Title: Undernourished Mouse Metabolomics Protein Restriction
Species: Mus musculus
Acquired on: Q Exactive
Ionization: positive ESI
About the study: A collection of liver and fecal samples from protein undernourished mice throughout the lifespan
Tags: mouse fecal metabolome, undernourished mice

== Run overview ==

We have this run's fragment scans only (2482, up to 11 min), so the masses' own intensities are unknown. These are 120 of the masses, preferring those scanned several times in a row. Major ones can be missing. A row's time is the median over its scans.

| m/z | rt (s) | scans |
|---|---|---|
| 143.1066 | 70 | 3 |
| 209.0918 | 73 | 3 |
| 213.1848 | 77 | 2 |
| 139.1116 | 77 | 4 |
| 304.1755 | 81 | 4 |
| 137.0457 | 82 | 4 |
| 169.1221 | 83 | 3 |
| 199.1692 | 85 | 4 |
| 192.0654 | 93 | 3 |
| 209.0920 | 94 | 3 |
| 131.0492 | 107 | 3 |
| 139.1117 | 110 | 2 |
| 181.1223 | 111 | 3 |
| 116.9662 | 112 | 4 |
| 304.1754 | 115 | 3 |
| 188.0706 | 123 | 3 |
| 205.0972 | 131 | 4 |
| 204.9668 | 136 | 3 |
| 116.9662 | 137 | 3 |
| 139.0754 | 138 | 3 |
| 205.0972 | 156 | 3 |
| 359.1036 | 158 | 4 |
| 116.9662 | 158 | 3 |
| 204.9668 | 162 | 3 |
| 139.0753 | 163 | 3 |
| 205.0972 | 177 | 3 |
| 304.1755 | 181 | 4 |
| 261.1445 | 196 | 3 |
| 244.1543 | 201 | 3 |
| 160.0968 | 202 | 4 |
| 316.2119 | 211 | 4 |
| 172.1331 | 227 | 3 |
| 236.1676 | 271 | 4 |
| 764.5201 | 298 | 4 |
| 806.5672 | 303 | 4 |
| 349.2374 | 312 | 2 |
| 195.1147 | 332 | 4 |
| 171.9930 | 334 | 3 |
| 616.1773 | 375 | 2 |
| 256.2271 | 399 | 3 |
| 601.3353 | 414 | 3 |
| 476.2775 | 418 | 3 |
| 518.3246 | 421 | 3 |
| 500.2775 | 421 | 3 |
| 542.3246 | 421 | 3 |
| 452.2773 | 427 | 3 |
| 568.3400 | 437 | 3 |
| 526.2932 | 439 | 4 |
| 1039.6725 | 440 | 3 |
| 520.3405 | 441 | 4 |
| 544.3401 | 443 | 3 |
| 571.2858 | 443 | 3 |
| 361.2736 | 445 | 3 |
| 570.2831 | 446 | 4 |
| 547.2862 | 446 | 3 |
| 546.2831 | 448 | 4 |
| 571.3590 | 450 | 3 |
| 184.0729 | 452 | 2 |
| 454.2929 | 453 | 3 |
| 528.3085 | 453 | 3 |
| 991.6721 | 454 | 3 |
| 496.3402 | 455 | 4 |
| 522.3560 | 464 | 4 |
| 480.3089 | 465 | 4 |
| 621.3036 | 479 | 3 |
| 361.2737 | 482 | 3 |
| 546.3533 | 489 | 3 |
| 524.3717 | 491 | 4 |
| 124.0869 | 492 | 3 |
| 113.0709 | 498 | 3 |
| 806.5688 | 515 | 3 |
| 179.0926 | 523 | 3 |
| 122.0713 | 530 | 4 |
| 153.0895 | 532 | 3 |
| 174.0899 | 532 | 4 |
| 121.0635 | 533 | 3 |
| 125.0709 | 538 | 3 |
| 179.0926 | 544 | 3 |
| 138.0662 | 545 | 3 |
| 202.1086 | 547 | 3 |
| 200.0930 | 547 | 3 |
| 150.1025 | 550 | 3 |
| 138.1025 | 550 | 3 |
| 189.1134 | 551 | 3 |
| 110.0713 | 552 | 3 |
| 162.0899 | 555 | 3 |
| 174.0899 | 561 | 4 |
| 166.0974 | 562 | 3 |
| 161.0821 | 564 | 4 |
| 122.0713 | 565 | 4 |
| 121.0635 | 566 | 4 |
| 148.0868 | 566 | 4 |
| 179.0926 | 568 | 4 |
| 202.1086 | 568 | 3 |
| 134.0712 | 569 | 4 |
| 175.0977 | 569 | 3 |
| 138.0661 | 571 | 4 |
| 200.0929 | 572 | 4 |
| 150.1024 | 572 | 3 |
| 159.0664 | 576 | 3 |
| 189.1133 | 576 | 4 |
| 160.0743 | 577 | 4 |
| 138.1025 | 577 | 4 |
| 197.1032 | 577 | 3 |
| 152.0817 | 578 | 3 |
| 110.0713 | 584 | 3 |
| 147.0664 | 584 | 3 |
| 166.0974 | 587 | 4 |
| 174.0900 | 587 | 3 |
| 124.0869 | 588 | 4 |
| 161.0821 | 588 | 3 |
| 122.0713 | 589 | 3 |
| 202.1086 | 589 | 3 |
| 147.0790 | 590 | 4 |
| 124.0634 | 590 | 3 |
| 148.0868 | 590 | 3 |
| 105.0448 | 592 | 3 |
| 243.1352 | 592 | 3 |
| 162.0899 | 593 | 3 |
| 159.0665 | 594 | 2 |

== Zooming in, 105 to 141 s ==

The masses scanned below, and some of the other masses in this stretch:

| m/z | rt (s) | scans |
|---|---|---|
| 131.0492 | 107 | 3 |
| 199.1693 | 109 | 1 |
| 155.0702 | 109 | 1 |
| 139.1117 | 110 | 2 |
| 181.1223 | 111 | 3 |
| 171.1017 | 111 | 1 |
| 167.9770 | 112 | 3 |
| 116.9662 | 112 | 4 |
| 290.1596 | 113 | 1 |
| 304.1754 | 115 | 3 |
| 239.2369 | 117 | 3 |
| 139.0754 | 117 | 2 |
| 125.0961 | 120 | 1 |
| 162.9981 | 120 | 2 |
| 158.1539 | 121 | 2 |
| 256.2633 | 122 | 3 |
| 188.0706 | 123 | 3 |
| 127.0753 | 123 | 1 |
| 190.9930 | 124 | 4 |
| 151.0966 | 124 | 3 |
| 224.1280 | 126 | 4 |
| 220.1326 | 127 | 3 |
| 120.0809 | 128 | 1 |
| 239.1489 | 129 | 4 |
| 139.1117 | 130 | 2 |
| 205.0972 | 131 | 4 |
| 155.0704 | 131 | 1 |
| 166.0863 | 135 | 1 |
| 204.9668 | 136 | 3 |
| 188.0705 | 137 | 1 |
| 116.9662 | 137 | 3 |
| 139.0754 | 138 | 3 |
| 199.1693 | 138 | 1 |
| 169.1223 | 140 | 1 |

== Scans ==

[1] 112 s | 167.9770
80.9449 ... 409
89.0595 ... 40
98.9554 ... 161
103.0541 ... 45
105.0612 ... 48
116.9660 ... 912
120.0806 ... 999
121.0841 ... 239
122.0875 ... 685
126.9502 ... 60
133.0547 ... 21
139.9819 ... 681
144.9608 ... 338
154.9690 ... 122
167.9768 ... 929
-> Likely inorganic or metal-containing ion. A better scan would help confirm this.

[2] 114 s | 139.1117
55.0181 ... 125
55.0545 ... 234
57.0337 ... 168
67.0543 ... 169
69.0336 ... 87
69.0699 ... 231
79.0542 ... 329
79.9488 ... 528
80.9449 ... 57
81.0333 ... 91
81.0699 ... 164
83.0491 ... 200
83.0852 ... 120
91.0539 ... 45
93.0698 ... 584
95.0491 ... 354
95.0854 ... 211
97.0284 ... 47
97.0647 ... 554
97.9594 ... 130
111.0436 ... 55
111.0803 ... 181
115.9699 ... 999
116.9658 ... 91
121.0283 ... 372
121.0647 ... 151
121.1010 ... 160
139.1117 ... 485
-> Composition C9H15O+; not identified further.
Peaks: 55.0181 = C3H3O+ (loss of C6H12); 55.0545 = C4H7+ (loss of C5H8O); 57.0337 = C3H5O+ (loss of C6H10); 67.0543 = C5H7+ (loss of C4H8O); 69.0336 = C4H5O+ (loss of C5H10); 69.0699 = C5H9+ (loss of C4H6O); 79.0542 = C6H7+ (loss of C3H8O); 81.0333 = C5H5O+ (loss of C4H10); 81.0699 = C6H9+ (loss of C3H6O); 83.0491 = C5H7O+ (loss of C4H8); 83.0852 = C6H11+ (loss of C3H4O); 91.0539 = C7H7+; 93.0698 = C7H9+ (loss of C2H6O); 95.0491 = C6H7O+ (loss of C3H8); 95.0854 = C7H11+ (loss of C2H4O); 97.0647 = C6H9O+ (loss of C3H6); 111.0803 = C7H11O+ (loss of C2H4); 121.1010 = C9H13+ (loss of H2O); 139.1117 = C9H15O+ precursor

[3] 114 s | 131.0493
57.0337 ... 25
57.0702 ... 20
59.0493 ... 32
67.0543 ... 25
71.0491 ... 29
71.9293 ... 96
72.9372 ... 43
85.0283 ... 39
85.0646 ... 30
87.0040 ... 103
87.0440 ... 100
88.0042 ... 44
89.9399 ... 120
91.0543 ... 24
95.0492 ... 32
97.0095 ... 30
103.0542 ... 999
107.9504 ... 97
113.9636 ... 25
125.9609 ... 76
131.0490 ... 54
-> Likely Cinnamic acid, O=C(O)C=Cc1ccccc1 (C9H8O2, [M+H-H2O]+).
Peaks: 103.0542 = C8H7+ (loss of CO); 131.0490 = C9H7O+ precursor
Chance of each structure for C9H8O2 [M+H-H2O]+: Cinnamic acid, O=C(O)C=Cc1ccccc1: 81%; other: 19%

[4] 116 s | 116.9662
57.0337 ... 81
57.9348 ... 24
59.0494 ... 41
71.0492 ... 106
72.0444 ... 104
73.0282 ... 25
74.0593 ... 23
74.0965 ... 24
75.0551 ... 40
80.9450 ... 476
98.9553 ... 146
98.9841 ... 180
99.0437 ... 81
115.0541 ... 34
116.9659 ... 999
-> Likely inorganic or metal-containing ion. A better scan would help confirm this.

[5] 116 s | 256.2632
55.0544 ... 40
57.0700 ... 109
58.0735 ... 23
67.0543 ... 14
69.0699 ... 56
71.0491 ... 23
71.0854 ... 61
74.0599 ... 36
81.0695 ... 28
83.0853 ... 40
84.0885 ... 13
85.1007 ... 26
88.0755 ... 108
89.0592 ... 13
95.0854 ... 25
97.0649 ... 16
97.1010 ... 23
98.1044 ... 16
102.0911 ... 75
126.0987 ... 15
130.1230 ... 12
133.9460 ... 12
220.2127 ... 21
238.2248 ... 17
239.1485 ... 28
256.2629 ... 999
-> [M+H]+ of C16H33NO; probably Palmitamide, CCCCCCCCCCCCCCCC(N)=O or a near isomer.
Peaks: 55.0544 = C4H7+; 57.0700 = C4H9+ (loss of C12H25NO); 67.0543 = C5H7+; 69.0699 = C5H9+ (loss of C11H25NO); 71.0491 = C4H7O+ (loss of C12H27N); 71.0854 = C5H11+ (loss of C11H23NO); 74.0599 = C3H8NO+ (loss of C13H26); 81.0695 = C6H9+; 83.0853 = C6H11+ (loss of C10H23NO); 85.1007 = C6H13+ (loss of C10H21NO); 88.0755 = C4H10NO+ (loss of C12H24); 95.0854 = C7H11+; 97.0649 = C6H9O+; 97.1010 = C7H13+ (loss of C9H21NO); 102.0911 = C5H12NO+ (loss of C11H22); 130.1230 = C7H16NO+ (loss of C9H18); 256.2629 = C16H34NO+ precursor

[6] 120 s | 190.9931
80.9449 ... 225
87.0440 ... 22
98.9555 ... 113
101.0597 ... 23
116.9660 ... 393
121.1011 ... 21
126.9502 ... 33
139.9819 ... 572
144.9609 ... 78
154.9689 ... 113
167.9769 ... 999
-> Likely inorganic or metal-containing ion.

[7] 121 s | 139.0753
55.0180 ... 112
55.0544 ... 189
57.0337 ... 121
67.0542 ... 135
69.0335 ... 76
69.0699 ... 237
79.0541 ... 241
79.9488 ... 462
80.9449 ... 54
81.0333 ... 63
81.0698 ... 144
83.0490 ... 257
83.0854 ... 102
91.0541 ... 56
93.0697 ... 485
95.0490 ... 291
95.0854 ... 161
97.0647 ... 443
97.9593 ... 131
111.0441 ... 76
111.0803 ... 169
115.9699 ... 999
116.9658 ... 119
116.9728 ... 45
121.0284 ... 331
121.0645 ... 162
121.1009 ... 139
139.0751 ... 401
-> Composition C8H11O2+; not identified further.
Peaks: 55.0180 = C3H3O+ (loss of C5H8O); 55.0544 = C4H7+ (loss of C4H4O2); 57.0337 = C3H5O+ (loss of C5H6O); 67.0542 = C5H7+ (loss of C3H4O2); 69.0335 = C4H5O+ (loss of C4H6O); 69.0699 = C5H9+ (loss of C3H2O2); 79.0541 = C6H7+ (loss of C2H4O2); 81.0333 = C5H5O+ (loss of C3H6O); 81.0698 = C6H9+ (loss of C2H2O2); 83.0490 = C5H7O+ (loss of C3H4O); 83.0854 = C6H11+ (loss of C2O2); 91.0541 = C7H7+ (loss of CH4O2); 93.0697 = C7H9+ (loss of CH2O2); 95.0490 = C6H7O+ (loss of C2H4O); 95.0854 = C7H11+ (loss of CO2); 97.0647 = C6H9O+ (loss of C2H2O); 111.0441 = C6H7O2+ (loss of C2H4); 111.0803 = C7H11O+ (loss of CO); 121.0645 = C8H9O+ (loss of H2O); 139.0751 = C8H11O2+ precursor

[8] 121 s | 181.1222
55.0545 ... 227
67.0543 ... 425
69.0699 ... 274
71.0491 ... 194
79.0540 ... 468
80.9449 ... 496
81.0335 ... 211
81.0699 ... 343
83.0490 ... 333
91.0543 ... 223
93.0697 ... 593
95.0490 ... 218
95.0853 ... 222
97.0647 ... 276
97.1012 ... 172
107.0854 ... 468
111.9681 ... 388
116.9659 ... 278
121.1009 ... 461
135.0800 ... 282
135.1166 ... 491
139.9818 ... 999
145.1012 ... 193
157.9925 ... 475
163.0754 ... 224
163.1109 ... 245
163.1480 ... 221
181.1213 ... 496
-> Composition C11H17O2+; not identified further.
Peaks: 55.0545 = C4H7+ (loss of C7H10O2); 67.0543 = C5H7+ (loss of C6H10O2); 69.0699 = C5H9+ (loss of C6H8O2); 71.0491 = C4H7O+ (loss of C7H10O); 79.0540 = C6H7+ (loss of C5H10O2); 81.0335 = C5H5O+ (loss of C6H12O); 81.0699 = C6H9+ (loss of C5H8O2); 83.0490 = C5H7O+ (loss of C6H10O); 91.0543 = C7H7+ (loss of C4H10O2); 93.0697 = C7H9+ (loss of C4H8O2); 95.0490 = C6H7O+ (loss of C5H10O); 95.0853 = C7H11+ (loss of C4H6O2); 97.0647 = C6H9O+ (loss of C5H8O); 97.1012 = C7H13+ (loss of C4H4O2); 107.0854 = C8H11+ (loss of C3H6O2); 121.1009 = C9H13+ (loss of C2H4O2); 135.0800 = C9H11O+ (loss of C2H6O); 135.1166 = C10H15+ (loss of CH2O2); 145.1012 = C11H13+ (loss of 2 H2O); 163.1109 = C11H15O+ (loss of H2O); 181.1213 = C11H17O2+ precursor
Chance of each structure: Dihydroactinidiolide, CC1(C)CCCC2(C)OC(=O)C=C12 as [M+H]+: 28%; 2-(5-hydroxy-4-methylhexyl)-2H-furan-5-one, CC(O)C(C)CCCC1C=CC(=O)O1 as [M+H-H2O]+ (in silico): 3%; other: 69%

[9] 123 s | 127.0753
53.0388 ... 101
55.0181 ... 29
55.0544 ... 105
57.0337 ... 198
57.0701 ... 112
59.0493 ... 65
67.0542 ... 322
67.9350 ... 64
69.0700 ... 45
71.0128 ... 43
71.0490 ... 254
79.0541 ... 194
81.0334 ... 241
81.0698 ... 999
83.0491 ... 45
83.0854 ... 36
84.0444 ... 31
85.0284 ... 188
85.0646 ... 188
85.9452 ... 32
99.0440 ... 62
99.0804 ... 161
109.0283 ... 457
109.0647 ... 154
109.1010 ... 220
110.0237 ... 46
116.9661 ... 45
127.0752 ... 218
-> Ion C7H11O2+, likely [M+H]+ of C7H10O2; structure open.
Peaks: 53.0388 = C4H5+ (loss of C3H6O2); 55.0544 = C4H7+ (loss of C3H4O2); 57.0337 = C3H5O+ (loss of C4H6O); 57.0701 = C4H9+ (loss of C3H2O2); 59.0493 = C3H7O+ (loss of C4H4O); 67.0542 = C5H7+ (loss of C2H4O2); 69.0700 = C5H9+ (loss of C2H2O2); 71.0128 = C3H3O2+ (loss of C4H8); 71.0490 = C4H7O+ (loss of C3H4O); 79.0541 = C6H7+ (loss of CH4O2); 81.0334 = C5H5O+ (loss of C2H6O); 81.0698 = C6H9+ (loss of CH2O2); 83.0491 = C5H7O+ (loss of C2H4O); 85.0284 = C4H5O2+ (loss of C3H6); 85.0646 = C5H9O+ (loss of C2H2O); 99.0440 = C5H7O2+ (loss of C2H4); 99.0804 = C6H11O+ (loss of CO); 109.0647 = C7H9O+ (loss of H2O); 127.0752 = C7H11O2+ precursor

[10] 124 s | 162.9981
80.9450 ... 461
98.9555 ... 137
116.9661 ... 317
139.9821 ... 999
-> Likely inorganic or metal-containing ion.

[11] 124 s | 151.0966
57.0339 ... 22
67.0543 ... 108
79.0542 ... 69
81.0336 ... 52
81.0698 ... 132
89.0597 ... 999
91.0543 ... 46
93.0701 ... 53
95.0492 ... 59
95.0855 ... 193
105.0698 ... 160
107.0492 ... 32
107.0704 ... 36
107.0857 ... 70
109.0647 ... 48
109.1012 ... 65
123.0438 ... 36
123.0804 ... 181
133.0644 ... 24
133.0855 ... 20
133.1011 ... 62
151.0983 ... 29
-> Likely Triethylene glycol, OCCOCCOCCO (C6H14O4, [M+H]+).
Peaks: 67.0543 = C5H7+; 79.0542 = C6H7+; 81.0336 = C5H5O+; 89.0597 = C4H9O2+ (*CCOCCO)
Chance of each structure for C6H14O4 [M+H]+: Triethylene glycol, OCCOCCOCCO: 79%; other: 21%

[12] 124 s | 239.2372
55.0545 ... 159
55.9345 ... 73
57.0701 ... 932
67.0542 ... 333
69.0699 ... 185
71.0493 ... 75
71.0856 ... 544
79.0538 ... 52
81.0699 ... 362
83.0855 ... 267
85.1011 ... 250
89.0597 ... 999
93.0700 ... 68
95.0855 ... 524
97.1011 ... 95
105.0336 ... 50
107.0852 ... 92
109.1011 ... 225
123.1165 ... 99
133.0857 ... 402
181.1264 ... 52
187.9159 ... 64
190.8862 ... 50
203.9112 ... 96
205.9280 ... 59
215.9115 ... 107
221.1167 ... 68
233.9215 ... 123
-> Composition C16H31O+; not identified further.
Peaks: 55.0545 = C4H7+ (loss of C12H24O); 57.0701 = C4H9+ (loss of C12H22O); 67.0542 = C5H7+ (loss of C11H24O); 69.0699 = C5H9+ (loss of C11H22O); 71.0493 = C4H7O+ (loss of C12H24); 71.0856 = C5H11+ (loss of C11H20O); 79.0538 = C6H7+; 81.0699 = C6H9+ (loss of C10H22O); 83.0855 = C6H11+ (loss of C10H20O); 85.1011 = C6H13+ (loss of C10H18O); 93.0700 = C7H9+; 95.0855 = C7H11+ (loss of C9H20O); 97.1011 = C7H13+ (loss of C9H18O); 107.0852 = C8H11+; 109.1011 = C8H13+ (loss of C8H18O); 123.1165 = C9H15+ (loss of C7H16O)

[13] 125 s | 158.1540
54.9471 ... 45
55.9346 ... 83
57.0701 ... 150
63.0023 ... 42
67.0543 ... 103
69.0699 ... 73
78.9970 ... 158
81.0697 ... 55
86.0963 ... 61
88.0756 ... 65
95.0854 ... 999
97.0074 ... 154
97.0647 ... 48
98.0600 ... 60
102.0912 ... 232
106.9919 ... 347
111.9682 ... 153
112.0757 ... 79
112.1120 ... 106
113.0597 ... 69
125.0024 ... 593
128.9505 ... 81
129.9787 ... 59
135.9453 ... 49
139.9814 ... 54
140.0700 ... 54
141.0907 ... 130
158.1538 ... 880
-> Ion C9H20NO+, likely [M+H]+ of C9H19NO; structure open. A better scan would help confirm this.
Peaks: 57.0701 = C4H9+ (loss of C5H11NO); 67.0543 = C5H7+; 69.0699 = C5H9+ (loss of C4H11NO); 81.0697 = C6H9+; 86.0963 = C5H12N+ (loss of C4H8O); 88.0756 = C4H10NO+ (loss of C5H10); 95.0854 = C7H11+; 102.0912 = C5H12NO+ (loss of C4H8); 112.1120 = C7H14N+ (loss of C2H6O); 158.1538 = C9H20NO+ precursor

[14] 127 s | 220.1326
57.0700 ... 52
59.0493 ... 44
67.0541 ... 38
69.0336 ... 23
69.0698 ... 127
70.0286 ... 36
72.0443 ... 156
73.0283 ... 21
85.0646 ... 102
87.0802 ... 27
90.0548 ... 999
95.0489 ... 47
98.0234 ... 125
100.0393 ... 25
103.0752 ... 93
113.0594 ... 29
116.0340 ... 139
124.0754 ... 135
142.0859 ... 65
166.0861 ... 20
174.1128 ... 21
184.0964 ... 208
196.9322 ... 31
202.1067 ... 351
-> Small ions: 142.0859 C7H12NO2+, 124.0754 C7H10NO+, 98.0234 C4H4NO2+, 90.0548 C3H8NO2+, 85.0646 C5H9O+, 72.0443 C3H6NO+, 69.0698 C5H9+, 57.0700 C4H9+.

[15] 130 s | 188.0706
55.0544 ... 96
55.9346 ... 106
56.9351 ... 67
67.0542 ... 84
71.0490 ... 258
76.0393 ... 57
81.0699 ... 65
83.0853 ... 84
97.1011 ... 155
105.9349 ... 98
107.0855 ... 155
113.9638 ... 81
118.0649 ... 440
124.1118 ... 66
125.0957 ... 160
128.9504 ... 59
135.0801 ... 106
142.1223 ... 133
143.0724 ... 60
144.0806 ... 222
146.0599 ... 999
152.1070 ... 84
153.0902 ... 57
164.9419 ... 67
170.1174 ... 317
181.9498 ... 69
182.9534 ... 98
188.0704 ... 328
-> Composition C11H10NO2+; not identified further.
Peaks: 67.0542 = C5H7+ (loss of C6H3NO2); 118.0649 = C8H8N+ (loss of C3H2O2); 144.0806 = C10H10N+ (loss of CO2); 146.0599 = C9H8NO+ (loss of C2H2O); 188.0704 = C11H10NO2+ precursor

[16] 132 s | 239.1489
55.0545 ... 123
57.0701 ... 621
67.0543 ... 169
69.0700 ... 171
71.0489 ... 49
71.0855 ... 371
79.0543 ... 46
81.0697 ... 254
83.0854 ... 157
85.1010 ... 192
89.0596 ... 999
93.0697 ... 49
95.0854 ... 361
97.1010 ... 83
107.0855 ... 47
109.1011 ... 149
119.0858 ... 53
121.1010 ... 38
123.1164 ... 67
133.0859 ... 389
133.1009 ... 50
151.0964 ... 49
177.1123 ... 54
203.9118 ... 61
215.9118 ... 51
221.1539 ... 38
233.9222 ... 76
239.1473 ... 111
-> Composition C10H23O6+; not identified further.
Peaks: 55.0545 = C4H7+; 57.0701 = C4H9+ (loss of C6H14O6); 67.0543 = C5H7+; 69.0700 = C5H9+; 71.0489 = C4H7O+; 71.0855 = C5H11+ (loss of C5H12O6); 79.0543 = C6H7+; 81.0697 = C6H9+; 83.0854 = C6H11+; 85.1010 = C6H13+ (loss of C4H10O6); 89.0596 = C4H9O2+ (loss of C6H14O4); 93.0697 = C7H9+; 95.0854 = C7H11+; 97.1010 = C7H13+; 107.0855 = C8H11+; 109.1011 = C8H13+; 119.0858 = C9H11+; 123.1164 = C9H15+; 133.0859 = C6H13O3+ (loss of C4H10O3); 151.0964 = C6H15O4+ (loss of C4H8O2); 177.1123 = C8H17O4+ (loss of C2H6O2); 239.1473 = C10H23O6+ precursor

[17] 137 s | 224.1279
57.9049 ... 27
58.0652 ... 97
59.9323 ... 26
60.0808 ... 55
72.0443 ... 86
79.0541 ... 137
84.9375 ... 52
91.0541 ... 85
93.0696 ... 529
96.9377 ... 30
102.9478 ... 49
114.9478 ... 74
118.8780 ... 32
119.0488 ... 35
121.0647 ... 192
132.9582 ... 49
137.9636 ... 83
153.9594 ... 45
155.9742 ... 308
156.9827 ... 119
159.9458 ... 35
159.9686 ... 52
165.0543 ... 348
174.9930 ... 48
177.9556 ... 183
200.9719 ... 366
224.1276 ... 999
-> Composition C12H18NO3+; not identified further.
Peaks: 58.0652 = C3H8N+ (loss of C9H10O3); 60.0808 = C3H10N+ (loss of C9H8O3); 72.0443 = C3H6NO+ (loss of C9H12O2); 79.0541 = C6H7+ (loss of C6H11NO3); 91.0541 = C7H7+ (loss of C5H11NO3); 93.0696 = C7H9+ (loss of C5H9NO3); 119.0488 = C8H7O+ (loss of C4H11NO2); 121.0647 = C8H9O+ (loss of C4H9NO2); 165.0543 = C9H9O3+ (loss of C3H9N); 224.1276 = C12H18NO3+ precursor

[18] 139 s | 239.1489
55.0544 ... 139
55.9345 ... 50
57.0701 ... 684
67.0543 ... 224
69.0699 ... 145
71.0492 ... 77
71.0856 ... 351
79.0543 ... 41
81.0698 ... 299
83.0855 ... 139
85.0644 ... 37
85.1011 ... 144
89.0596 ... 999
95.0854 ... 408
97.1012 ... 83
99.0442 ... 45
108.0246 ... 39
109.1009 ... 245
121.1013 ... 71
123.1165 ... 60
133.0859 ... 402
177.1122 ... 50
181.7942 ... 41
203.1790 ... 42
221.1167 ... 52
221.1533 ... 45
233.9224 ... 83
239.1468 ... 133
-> Composition C10H23O6+; not identified further.
Peaks: 55.0544 = C4H7+; 57.0701 = C4H9+ (loss of C6H14O6); 67.0543 = C5H7+; 69.0699 = C5H9+; 71.0492 = C4H7O+; 71.0856 = C5H11+ (loss of C5H12O6); 79.0543 = C6H7+; 81.0698 = C6H9+; 83.0855 = C6H11+; 85.1011 = C6H13+ (loss of C4H10O6); 89.0596 = C4H9O2+ (loss of C6H14O4); 95.0854 = C7H11+; 97.1012 = C7H13+; 99.0442 = C5H7O2+; 109.1009 = C8H13+; 121.1013 = C9H13+; 123.1165 = C9H15+; 133.0859 = C6H13O3+ (loss of C4H10O3); 177.1122 = C8H17O4+ (loss of C2H6O2); 239.1468 = C10H23O6+ precursor

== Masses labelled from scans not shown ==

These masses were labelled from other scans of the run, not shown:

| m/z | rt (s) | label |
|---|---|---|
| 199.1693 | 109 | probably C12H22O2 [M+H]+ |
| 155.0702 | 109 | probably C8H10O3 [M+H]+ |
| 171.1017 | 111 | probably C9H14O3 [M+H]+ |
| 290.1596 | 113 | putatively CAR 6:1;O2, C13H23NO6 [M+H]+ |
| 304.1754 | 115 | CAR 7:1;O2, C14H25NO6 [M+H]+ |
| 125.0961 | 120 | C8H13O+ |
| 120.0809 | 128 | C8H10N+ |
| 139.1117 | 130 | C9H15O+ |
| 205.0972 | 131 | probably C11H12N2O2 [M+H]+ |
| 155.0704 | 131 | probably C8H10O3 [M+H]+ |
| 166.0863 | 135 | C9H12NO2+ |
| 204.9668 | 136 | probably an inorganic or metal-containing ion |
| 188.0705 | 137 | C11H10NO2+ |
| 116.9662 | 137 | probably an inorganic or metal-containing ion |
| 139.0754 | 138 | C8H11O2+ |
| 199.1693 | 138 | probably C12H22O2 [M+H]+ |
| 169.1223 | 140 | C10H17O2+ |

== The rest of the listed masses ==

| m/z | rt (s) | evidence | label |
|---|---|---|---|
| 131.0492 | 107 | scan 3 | likely Cinnamic acid, C9H8O2 [M+H-H2O]+ |
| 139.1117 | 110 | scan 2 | C9H15O+ |
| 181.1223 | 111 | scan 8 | C11H17O2+ |
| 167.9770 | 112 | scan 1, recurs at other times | probably an inorganic or metal-containing ion (perhaps background, or a peak's tail) |
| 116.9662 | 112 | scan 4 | probably an inorganic or metal-containing ion |
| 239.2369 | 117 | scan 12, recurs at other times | C16H31O+ (perhaps background, or a peak's tail) |
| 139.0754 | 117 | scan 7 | C8H11O2+ |
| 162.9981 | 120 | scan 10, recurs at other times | probably an inorganic or metal-containing ion (perhaps background, or a peak's tail) |
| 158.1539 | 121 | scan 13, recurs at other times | probably C9H19NO [M+H]+ (perhaps background, or a peak's tail) |
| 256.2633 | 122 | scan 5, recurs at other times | likely Palmitamide or an isomer, C16H33NO [M+H]+, usually a lab contaminant (perhaps background, or a peak's tail) |
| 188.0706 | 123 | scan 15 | C11H10NO2+ |
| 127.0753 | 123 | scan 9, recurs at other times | probably C7H10O2 [M+H]+ (perhaps background, or a peak's tail) |
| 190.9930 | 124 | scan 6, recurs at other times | probably an inorganic or metal-containing ion (perhaps background, or a peak's tail) |
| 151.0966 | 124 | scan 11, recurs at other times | likely Triethylene glycol, C6H14O4 [M+H]+, usually a lab contaminant (perhaps background, or a peak's tail) |
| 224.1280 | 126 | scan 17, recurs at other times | C12H18NO3+ (perhaps background, or a peak's tail) |
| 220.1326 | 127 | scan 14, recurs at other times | unknown (perhaps background, or a peak's tail) |
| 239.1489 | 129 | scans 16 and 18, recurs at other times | C10H23O6+ (perhaps background, or a peak's tail) |